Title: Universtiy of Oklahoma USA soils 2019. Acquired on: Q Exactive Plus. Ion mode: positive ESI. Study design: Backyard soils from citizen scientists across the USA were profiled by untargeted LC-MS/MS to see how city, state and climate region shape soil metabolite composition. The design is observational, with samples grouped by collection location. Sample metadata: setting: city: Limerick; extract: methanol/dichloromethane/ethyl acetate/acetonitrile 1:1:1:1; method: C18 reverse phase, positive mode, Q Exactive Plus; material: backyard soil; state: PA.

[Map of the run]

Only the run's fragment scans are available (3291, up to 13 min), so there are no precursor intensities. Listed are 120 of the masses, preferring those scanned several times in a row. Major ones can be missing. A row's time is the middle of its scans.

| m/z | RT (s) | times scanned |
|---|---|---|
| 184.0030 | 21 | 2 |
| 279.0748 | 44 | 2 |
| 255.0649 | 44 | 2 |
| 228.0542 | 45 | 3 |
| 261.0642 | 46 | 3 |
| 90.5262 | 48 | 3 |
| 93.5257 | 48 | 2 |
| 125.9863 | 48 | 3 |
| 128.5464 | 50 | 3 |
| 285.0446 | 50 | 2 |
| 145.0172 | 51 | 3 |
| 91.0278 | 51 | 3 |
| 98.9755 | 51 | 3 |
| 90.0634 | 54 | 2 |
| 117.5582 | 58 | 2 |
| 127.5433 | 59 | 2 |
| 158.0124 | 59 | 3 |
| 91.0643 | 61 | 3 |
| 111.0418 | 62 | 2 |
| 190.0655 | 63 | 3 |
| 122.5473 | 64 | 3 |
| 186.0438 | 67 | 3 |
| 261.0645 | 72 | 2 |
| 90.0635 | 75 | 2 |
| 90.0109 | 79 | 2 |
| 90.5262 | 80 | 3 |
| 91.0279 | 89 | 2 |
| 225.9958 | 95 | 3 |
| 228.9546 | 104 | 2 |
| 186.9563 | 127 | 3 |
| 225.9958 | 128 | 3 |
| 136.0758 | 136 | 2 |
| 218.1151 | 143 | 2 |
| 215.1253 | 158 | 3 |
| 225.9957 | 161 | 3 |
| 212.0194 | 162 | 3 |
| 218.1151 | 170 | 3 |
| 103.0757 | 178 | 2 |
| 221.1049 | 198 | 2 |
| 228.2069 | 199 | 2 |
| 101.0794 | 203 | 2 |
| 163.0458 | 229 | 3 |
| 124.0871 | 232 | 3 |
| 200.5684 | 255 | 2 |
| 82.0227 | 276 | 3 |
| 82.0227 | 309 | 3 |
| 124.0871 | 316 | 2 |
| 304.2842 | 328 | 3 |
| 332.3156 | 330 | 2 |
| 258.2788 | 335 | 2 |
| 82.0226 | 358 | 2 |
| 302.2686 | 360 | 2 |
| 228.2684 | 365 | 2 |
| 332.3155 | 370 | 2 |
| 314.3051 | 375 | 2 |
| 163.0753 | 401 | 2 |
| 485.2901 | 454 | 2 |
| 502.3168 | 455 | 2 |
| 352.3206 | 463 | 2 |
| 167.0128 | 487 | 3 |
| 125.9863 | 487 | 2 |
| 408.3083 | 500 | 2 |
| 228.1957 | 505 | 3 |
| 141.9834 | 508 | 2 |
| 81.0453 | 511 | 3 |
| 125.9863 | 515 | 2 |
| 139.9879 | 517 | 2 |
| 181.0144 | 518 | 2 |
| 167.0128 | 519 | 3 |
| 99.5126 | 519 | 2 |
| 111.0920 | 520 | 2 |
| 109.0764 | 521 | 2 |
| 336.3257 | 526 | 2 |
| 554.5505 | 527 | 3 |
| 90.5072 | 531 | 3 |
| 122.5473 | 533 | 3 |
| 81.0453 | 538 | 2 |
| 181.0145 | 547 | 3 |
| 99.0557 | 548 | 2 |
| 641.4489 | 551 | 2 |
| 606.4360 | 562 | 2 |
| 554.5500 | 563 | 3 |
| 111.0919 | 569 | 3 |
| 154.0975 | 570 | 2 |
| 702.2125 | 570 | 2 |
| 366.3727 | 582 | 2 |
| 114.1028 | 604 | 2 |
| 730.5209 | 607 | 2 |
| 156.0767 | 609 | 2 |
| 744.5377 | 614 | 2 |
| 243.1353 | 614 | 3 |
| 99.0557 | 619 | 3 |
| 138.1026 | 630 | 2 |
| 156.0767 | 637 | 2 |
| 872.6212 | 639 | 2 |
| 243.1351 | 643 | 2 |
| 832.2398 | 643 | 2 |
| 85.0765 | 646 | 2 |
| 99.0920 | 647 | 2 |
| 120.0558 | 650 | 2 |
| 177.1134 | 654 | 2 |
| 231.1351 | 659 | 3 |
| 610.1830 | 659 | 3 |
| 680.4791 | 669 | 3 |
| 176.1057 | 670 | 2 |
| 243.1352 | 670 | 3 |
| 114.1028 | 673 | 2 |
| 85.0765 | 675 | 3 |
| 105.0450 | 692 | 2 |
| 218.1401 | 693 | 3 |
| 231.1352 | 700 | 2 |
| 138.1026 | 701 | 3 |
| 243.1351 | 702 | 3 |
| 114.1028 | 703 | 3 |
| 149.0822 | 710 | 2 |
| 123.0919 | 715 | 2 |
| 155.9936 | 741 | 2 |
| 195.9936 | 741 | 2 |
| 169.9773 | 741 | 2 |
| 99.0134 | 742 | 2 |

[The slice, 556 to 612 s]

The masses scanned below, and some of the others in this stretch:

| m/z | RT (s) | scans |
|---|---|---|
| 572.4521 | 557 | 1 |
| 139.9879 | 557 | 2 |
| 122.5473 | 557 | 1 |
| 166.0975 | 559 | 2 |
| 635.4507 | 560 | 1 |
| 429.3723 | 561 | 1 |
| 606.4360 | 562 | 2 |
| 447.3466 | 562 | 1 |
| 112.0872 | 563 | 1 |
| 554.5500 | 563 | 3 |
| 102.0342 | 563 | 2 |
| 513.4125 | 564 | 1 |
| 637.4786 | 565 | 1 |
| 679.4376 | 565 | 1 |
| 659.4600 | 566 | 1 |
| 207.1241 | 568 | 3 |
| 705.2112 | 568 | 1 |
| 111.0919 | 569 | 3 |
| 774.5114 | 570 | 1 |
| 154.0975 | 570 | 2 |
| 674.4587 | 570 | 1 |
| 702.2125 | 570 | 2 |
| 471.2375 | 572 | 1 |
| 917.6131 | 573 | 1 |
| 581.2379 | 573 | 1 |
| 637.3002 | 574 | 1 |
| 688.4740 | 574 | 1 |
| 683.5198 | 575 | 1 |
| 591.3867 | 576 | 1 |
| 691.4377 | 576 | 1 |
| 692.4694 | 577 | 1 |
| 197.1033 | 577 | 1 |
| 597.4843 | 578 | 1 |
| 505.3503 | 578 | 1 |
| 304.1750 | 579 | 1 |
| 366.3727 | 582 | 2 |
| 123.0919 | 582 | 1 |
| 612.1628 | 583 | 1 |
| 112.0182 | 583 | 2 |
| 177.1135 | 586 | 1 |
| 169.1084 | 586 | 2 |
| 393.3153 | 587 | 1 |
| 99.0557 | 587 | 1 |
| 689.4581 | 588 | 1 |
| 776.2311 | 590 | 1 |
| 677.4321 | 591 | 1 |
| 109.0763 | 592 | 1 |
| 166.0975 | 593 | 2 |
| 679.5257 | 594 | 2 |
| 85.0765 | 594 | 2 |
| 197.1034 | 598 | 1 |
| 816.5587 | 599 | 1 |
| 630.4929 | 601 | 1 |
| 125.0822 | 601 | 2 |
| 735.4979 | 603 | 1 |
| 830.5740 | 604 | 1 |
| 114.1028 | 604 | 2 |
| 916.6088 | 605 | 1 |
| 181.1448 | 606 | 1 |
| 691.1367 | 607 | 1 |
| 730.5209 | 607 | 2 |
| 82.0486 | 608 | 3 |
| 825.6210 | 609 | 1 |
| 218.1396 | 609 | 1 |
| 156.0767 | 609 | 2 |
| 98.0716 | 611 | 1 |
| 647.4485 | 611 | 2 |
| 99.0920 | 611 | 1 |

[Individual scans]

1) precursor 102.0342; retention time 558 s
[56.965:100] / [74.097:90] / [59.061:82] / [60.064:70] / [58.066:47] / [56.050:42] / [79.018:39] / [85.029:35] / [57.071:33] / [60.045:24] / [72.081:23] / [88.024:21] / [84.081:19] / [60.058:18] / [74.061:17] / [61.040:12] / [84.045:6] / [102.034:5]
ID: No annotation.

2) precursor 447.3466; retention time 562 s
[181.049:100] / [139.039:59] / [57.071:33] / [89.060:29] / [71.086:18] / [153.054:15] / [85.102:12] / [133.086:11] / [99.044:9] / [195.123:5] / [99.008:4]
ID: Ion C28H47O4+, likely [M+H]+ of C28H46O4; structure open.
Peaks:
  57.071 C4H9+
  71.086 C5H11+
  85.102 C6H13+
  99.008 C4H3O3+
  99.044 C5H7O2+
  139.039 C7H7O3+
  153.054 C8H9O3+
  181.049 C9H9O4+
Possible structures for C28H46O4 [M+H]+ (probability):
  22% 6-hydroxy-5-nonadecoxy-3,4-dihydrochromen-2-one, CCCCCCCCCCCCCCCCCCCOc1c(O)ccc2c1CCC(=O)O2
  13% Cc1c(O)cc2c(c1C(=O)O)OC(C)(CCCC(C)CCCC(C)CCCC(C)C)CC2
  7% CC(=O)c1c(O)cc(O)c2c1OC(C)(CCCC(C)CCCC(C)CCCC(C)C)CC2
  6% CC(=O)c1c(O)cc2c(c1O)CCC(C)(CCCC(C)CCCC(C)CCCC(C)C)O2
  52% none of these

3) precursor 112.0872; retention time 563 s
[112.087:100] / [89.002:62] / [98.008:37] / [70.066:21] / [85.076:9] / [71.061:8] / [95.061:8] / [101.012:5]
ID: Ion C5H10N3+, likely [M+H]+ of C5H9N3; structure open.

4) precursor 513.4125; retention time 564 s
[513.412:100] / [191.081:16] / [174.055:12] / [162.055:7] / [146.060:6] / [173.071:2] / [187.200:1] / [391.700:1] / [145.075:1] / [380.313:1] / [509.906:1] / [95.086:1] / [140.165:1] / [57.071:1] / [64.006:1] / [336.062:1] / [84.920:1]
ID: Ion formula C28H58NaO6+; adduct and structure open. Another ion of the same compound would help confirm this.

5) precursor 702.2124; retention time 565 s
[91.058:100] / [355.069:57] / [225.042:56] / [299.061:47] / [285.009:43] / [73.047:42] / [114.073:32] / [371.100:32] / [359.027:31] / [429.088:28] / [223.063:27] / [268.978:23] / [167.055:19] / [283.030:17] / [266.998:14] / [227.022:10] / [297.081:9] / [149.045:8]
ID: Likely siloxane background ion.

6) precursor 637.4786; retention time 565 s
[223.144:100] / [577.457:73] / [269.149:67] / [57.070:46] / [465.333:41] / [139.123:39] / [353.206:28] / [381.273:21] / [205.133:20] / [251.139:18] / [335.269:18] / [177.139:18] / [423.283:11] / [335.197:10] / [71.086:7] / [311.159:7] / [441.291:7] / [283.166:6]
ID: Formula candidates: C36H65N2O7+, score 0.51. Under C36H65N2O7+: assigned product ions: 577.457 C34H61N2O5+, 465.333 C26H45N2O5+, 335.269 C20H35N2O2+, 335.197 C18H27N2O4+, 283.166 C14H23N2O4+, 269.149 C13H21N2O4+, 251.139 C13H19N2O3+, 223.144 C12H19N2O2+, 205.133 C12H17N2O+, 177.139 C11H17N2+, 139.123 C8H15N2+, 71.086 C5H11+, 57.070 C4H9+.

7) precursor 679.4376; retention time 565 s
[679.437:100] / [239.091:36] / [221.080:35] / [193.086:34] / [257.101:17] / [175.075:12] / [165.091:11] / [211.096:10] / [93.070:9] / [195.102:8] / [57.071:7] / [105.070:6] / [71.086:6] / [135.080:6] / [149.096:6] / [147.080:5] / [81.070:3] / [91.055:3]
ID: Formula candidates: C45H59O5+, score 0.08. Small ions: 149.096 C10H13O+, 105.070 C8H9+, 93.070 C7H9+, 91.055 C7H7+, 81.070 C6H9+, 71.086 C5H11+, 57.071 C4H9+.

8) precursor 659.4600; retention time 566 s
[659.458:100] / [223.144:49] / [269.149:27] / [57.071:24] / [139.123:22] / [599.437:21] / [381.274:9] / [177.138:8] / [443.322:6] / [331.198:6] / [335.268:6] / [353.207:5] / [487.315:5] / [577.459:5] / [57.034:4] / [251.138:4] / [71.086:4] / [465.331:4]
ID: Best ion formula, uncertain: C36H64N2NaO7+.
Peaks:
  57.034 C3H5O+
  57.071 C4H9+
  71.086 C5H11+
  139.123 C8H15N2+
  177.138 C11H17N2+
  223.144 C12H19N2O2+
  269.149 C13H21N2O4+
  331.198 C17H28N2NaO3+
  353.207 C18H29N2O5+
  487.315 C26H44N2NaO5+ loss of C10H20O2
  577.459 C34H61N2O5+ loss of C2H3NaO2
  659.458 C36H64N2NaO7+ (precursor)

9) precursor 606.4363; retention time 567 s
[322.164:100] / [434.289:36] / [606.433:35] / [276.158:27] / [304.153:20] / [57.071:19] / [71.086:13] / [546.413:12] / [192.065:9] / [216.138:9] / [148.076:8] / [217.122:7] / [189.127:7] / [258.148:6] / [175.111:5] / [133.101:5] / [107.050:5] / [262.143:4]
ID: Formula candidates: C35H60NO7+, score 0.84. Under C35H60NO7+: assigned product ions: 434.289 C25H40NO5+, 322.164 C17H24NO5+, 262.143 C15H20NO3+, 258.148 C16H20NO2+, 217.122 C14H17O2+, 216.138 C14H18NO+, 192.065 C10H10NO3+, 189.127 C13H17O+, 175.111 C12H15O+, 148.076 C9H10NO+, 133.101 C10H13+, 107.050 C7H7O+, 71.086 C5H11+, 57.071 C4H9+.

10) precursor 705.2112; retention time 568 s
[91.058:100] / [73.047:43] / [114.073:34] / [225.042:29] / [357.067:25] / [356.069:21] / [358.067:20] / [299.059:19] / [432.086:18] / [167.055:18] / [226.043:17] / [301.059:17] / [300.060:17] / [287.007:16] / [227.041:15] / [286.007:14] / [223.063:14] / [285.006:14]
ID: No annotation.

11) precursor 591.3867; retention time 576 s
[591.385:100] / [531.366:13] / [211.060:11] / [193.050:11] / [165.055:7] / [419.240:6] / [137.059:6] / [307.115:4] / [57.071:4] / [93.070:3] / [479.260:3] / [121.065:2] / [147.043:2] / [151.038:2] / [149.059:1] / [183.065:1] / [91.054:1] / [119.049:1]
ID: Ion C32H56NaO8+, likely [M+Na]+ of C32H56O8; structure open.
Peaks:
  57.071 C4H9+
  91.054 C7H7+
  93.070 C7H9+
  119.049 C8H7O+
  121.065 C8H9O+
  137.059 C8H9O2+
  147.043 C9H7O2+
  149.059 C9H9O2+
  151.038 C8H7O3+
  165.055 C9H9O3+
  183.065 C9H11O4+
  193.050 C10H9O4+
  211.060 C10H11O5+
  307.115 C14H20NaO6+
  419.240 C22H36NaO6+ loss of C10H20O2
  531.366 C30H52NaO6+ loss of C2H4O2
  591.385 C32H56NaO8+ (precursor)

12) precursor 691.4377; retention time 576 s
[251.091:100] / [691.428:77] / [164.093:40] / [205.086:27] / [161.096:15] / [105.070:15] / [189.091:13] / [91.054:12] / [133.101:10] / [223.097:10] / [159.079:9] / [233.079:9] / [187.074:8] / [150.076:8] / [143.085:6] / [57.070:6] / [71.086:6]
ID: Small ions: 150.076 C5H12NO4+, 133.101 C10H13+, 105.070 C8H9+, 91.054 C7H7+, 71.086 C5H11+, 57.070 C4H9+.

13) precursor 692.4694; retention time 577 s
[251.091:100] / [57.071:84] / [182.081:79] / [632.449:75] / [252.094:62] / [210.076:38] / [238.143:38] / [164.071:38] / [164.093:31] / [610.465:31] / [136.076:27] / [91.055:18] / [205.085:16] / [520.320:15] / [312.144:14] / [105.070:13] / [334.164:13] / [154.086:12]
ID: Precursor loses C2H4O2 to 632.449. Small ions: 136.076 C8H10NO+, 105.070 C8H9+, 91.055 C7H7+, 57.071 C4H9+. Possible markers: 136.076 (tyrosine immonium), 91.055 (benzyl or tropylium).

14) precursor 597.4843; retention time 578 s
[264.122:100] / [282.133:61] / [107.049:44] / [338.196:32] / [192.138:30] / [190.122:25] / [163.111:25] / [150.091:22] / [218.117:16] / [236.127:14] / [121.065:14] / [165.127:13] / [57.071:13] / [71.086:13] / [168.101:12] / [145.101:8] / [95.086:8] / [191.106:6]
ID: Formula candidates: C34H65N2O6+, score 0.29. Small ions: 145.101 C11H13+, 121.065 C8H9O+, 107.049 C7H7O+, 95.086 C7H11+, 71.086 C5H11+, 57.071 C4H9+.

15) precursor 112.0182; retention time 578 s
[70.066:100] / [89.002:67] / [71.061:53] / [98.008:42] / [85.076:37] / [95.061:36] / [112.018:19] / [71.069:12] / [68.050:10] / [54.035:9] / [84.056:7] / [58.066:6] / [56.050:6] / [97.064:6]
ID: No confident match or formula.

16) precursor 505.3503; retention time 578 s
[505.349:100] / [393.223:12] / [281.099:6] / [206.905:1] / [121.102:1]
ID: Best ion formula, uncertain: C28H50NaO6+. This scan alone may not settle the call.

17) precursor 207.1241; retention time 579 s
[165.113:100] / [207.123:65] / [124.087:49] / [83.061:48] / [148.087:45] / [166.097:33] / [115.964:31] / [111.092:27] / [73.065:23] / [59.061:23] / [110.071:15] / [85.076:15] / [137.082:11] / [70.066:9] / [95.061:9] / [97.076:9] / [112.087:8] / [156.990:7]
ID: Ion formula C10H15N4O+; adduct and structure open. This scan alone may not settle the call.
Peaks:
  59.061 C2H7N2+ loss of C8H8N2O
  70.066 C4H8N+ loss of C6H7N3O
  73.065 C4H9O+ loss of C6H6N4
  83.061 C4H7N2+ loss of C6H8N2O
  85.076 C4H9N2+ loss of C6H6N2O
  95.061 C5H7N2+ loss of C5H8N2O
  97.076 C5H9N2+ loss of C5H6N2O
  110.071 C5H8N3+ loss of C5H7NO
  111.092 C6H11N2+ loss of C4H4N2O
  112.087 C5H10N3+ loss of C5H5NO
  124.087 C6H10N3+ loss of C4H5NO
  137.082 C6H9N4+ loss of C4H6O
  148.087 C8H10N3+ loss of C2H5NO
  165.113 C8H13N4+ loss of C2H2O
  166.097 C8H12N3O+ loss of C2H3N
  207.123 C10H15N4O+ (precursor)

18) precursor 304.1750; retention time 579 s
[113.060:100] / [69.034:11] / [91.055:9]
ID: Likely C=C(C)C(=O)OCCOCCOCCOC(=O)C(=C)C (C14H22O6, [M+NH4]+). Class: Carboxylic acids and derivatives.
Peaks:
  69.034 C4H5O+
  91.055 C7H7+
  113.060 C6H9O2+ loss of C8H17NO4
Possible structures for C14H22O6 [M+NH4]+ (probability):
  75% C=C(C)C(=O)OCCOCCOCCOC(=O)C(=C)C
  25% none of these

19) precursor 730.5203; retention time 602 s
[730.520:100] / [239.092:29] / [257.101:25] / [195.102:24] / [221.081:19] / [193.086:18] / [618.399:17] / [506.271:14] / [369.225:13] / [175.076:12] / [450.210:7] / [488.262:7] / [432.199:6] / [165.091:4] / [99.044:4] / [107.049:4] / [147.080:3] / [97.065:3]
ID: Small ions: 107.049 C7H7O+, 99.044 C5H7O2+, 97.065 C6H9O+.

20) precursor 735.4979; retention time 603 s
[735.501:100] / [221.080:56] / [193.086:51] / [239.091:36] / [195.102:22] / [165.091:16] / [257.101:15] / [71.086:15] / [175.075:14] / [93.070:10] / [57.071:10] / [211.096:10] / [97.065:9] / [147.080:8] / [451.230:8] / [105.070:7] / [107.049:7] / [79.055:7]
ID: Formula candidates: C49H67O5+, score 0.41. Small ions: 107.049 C7H7O+, 105.070 C8H9+, 97.065 C6H9O+, 93.070 C7H9+, 79.055 C6H7+, 71.086 C5H11+, 57.071 C4H9+.

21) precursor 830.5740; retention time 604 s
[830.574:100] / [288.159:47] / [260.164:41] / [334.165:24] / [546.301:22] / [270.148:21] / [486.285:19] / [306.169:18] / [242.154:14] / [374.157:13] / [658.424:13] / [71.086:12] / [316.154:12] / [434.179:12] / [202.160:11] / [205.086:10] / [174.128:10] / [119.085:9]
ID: Small ions: 174.128 C12H16N+, 119.085 C9H11+, 71.086 C5H11+.

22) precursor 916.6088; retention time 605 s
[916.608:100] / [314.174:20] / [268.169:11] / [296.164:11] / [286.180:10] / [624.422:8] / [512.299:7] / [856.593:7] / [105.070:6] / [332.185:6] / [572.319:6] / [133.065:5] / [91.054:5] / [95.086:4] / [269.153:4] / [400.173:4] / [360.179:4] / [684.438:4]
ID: Small ions: 105.070 C8H9+, 95.086 C7H11+, 91.054 C7H7+. Possible markers: 91.054 (benzyl or tropylium).

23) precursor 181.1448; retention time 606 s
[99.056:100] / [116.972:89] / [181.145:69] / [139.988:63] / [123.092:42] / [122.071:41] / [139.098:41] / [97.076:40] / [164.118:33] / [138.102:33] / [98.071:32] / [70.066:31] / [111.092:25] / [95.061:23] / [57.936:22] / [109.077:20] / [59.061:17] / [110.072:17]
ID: Best ion formula, uncertain: C9H17N4+.
Peaks:
  59.061 C2H7N2+ loss of C7H10N2
  70.066 C4H8N+ loss of C5H9N3
  95.061 C5H7N2+ loss of C4H10N2
  97.076 C5H9N2+ loss of C4H8N2
  98.071 C4H8N3+ loss of C5H9N
  109.077 C6H9N2+ loss of C3H8N2
  110.072 C5H8N3+ loss of C4H9N
  111.092 C6H11N2+ loss of C3H6N2
  122.071 C6H8N3+ loss of C3H9N
  123.092 C7H11N2+ loss of C2H6N2
  138.102 C7H12N3+ loss of C2H5N
  139.098 C6H11N4+ loss of C3H6
  164.118 C9H14N3+ loss of NH3
  181.145 C9H17N4+ (precursor)

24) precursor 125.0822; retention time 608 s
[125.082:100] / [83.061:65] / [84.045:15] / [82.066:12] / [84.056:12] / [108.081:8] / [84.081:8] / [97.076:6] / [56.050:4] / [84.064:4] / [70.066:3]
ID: Formula candidates: C5H9N4+, score 0.64. If right, neutral C5H8N4, [M+H]+. Under C5H9N4+: assigned product ions: 84.056 C3H6N3+, 83.061 C4H7N2+, 70.066 C4H8N+, 56.050 C3H6N+.

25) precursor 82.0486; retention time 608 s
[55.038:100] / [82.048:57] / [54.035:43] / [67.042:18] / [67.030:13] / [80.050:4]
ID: Precursor loses HCN to 55.038.

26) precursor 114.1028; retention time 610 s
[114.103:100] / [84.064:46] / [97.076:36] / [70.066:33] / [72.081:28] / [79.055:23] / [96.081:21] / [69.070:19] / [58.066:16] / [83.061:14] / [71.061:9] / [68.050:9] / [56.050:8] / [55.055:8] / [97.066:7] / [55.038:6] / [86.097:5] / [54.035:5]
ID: Ion formula C5H12N3+; adduct and structure open.
Peaks:
  54.035 C3H4N+ loss of C2H8N2
  55.055 C4H7+ loss of CH5N3
  56.050 C3H6N+ loss of C2H6N2
  58.066 C3H8N+ loss of C2H4N2
  68.050 C4H6N+ loss of CH6N2
  70.066 C4H8N+ loss of CH4N2
  71.061 C3H7N2+ loss of C2H5N
  72.081 C4H10N+ loss of CH2N2
  83.061 C4H7N2+ loss of CH5N
  97.076 C5H9N2+ loss of NH3
  114.103 C5H12N3+ (precursor)

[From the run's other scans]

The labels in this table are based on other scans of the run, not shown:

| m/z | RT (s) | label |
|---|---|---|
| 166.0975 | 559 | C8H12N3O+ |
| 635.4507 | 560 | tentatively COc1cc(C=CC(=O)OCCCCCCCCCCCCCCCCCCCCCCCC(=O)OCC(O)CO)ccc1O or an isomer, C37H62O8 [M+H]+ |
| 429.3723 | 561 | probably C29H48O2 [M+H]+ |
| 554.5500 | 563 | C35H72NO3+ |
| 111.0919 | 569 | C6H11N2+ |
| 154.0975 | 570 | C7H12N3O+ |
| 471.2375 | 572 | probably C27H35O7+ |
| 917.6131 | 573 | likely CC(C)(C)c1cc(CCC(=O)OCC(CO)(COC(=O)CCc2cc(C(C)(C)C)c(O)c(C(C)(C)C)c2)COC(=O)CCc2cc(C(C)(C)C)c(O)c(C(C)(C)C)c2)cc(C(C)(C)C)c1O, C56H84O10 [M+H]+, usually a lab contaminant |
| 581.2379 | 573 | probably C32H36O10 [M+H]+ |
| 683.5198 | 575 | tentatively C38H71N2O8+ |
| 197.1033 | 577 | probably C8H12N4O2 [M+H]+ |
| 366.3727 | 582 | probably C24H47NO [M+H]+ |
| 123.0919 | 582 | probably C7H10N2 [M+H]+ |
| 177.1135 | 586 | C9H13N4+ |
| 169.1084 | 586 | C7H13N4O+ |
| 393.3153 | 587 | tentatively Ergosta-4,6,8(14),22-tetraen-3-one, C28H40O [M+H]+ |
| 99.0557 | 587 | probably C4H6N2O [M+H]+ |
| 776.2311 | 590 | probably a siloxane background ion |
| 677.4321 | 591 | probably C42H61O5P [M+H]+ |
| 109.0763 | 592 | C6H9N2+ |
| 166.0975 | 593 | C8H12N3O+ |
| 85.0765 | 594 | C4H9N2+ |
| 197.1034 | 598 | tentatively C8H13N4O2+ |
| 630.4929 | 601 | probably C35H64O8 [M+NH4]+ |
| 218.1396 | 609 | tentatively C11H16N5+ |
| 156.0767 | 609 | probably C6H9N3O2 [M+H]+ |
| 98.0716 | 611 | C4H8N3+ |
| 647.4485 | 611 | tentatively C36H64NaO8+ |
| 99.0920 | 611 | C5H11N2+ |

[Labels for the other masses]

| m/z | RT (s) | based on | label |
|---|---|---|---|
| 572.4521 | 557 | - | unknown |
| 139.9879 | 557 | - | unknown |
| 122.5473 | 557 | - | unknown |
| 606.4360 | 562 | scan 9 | unknown |
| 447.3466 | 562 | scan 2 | probably C28H46O4 [M+H]+ |
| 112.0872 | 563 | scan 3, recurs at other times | probably C5H9N3 [M+H]+ (perhaps background, or a peak's tail) |
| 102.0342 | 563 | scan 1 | unknown |
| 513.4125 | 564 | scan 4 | probably C28H58NaO6+ |
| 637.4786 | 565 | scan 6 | unknown |
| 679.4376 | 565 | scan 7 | unknown |
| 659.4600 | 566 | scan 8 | tentatively C36H64N2NaO7+ |
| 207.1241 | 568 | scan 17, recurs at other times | probably C10H15N4O+ (perhaps background, or a peak's tail) |
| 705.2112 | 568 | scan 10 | unknown |
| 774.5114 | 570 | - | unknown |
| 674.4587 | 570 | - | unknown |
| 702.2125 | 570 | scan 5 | probably a siloxane background ion |
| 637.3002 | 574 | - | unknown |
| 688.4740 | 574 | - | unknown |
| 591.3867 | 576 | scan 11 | probably C32H56O8 [M+Na]+ |
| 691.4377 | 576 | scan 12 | unknown |
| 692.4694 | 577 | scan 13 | unknown |
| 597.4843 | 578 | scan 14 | unknown |
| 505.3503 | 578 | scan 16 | tentatively C28H50NaO6+ |
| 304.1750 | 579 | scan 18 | likely C=C(C)C(=O)OCCOCCOCCOC(=O)C(=C)C, C14H22O6 [M+NH4]+, usually a lab contaminant |
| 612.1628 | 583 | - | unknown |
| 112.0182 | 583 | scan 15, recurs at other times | unknown (perhaps background, or a peak's tail) |
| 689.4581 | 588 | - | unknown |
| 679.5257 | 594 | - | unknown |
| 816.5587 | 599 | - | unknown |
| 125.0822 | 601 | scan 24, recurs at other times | unknown (perhaps background, or a peak's tail) |
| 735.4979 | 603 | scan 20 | unknown |
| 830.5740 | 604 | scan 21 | unknown |
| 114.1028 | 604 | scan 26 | C5H12N3+ |
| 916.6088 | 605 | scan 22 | unknown |
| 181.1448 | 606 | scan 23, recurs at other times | tentatively C9H17N4+ (perhaps background, or a peak's tail) |
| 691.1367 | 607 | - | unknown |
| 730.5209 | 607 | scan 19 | unknown |
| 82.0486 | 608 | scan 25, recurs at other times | unknown (perhaps background, or a peak's tail) |
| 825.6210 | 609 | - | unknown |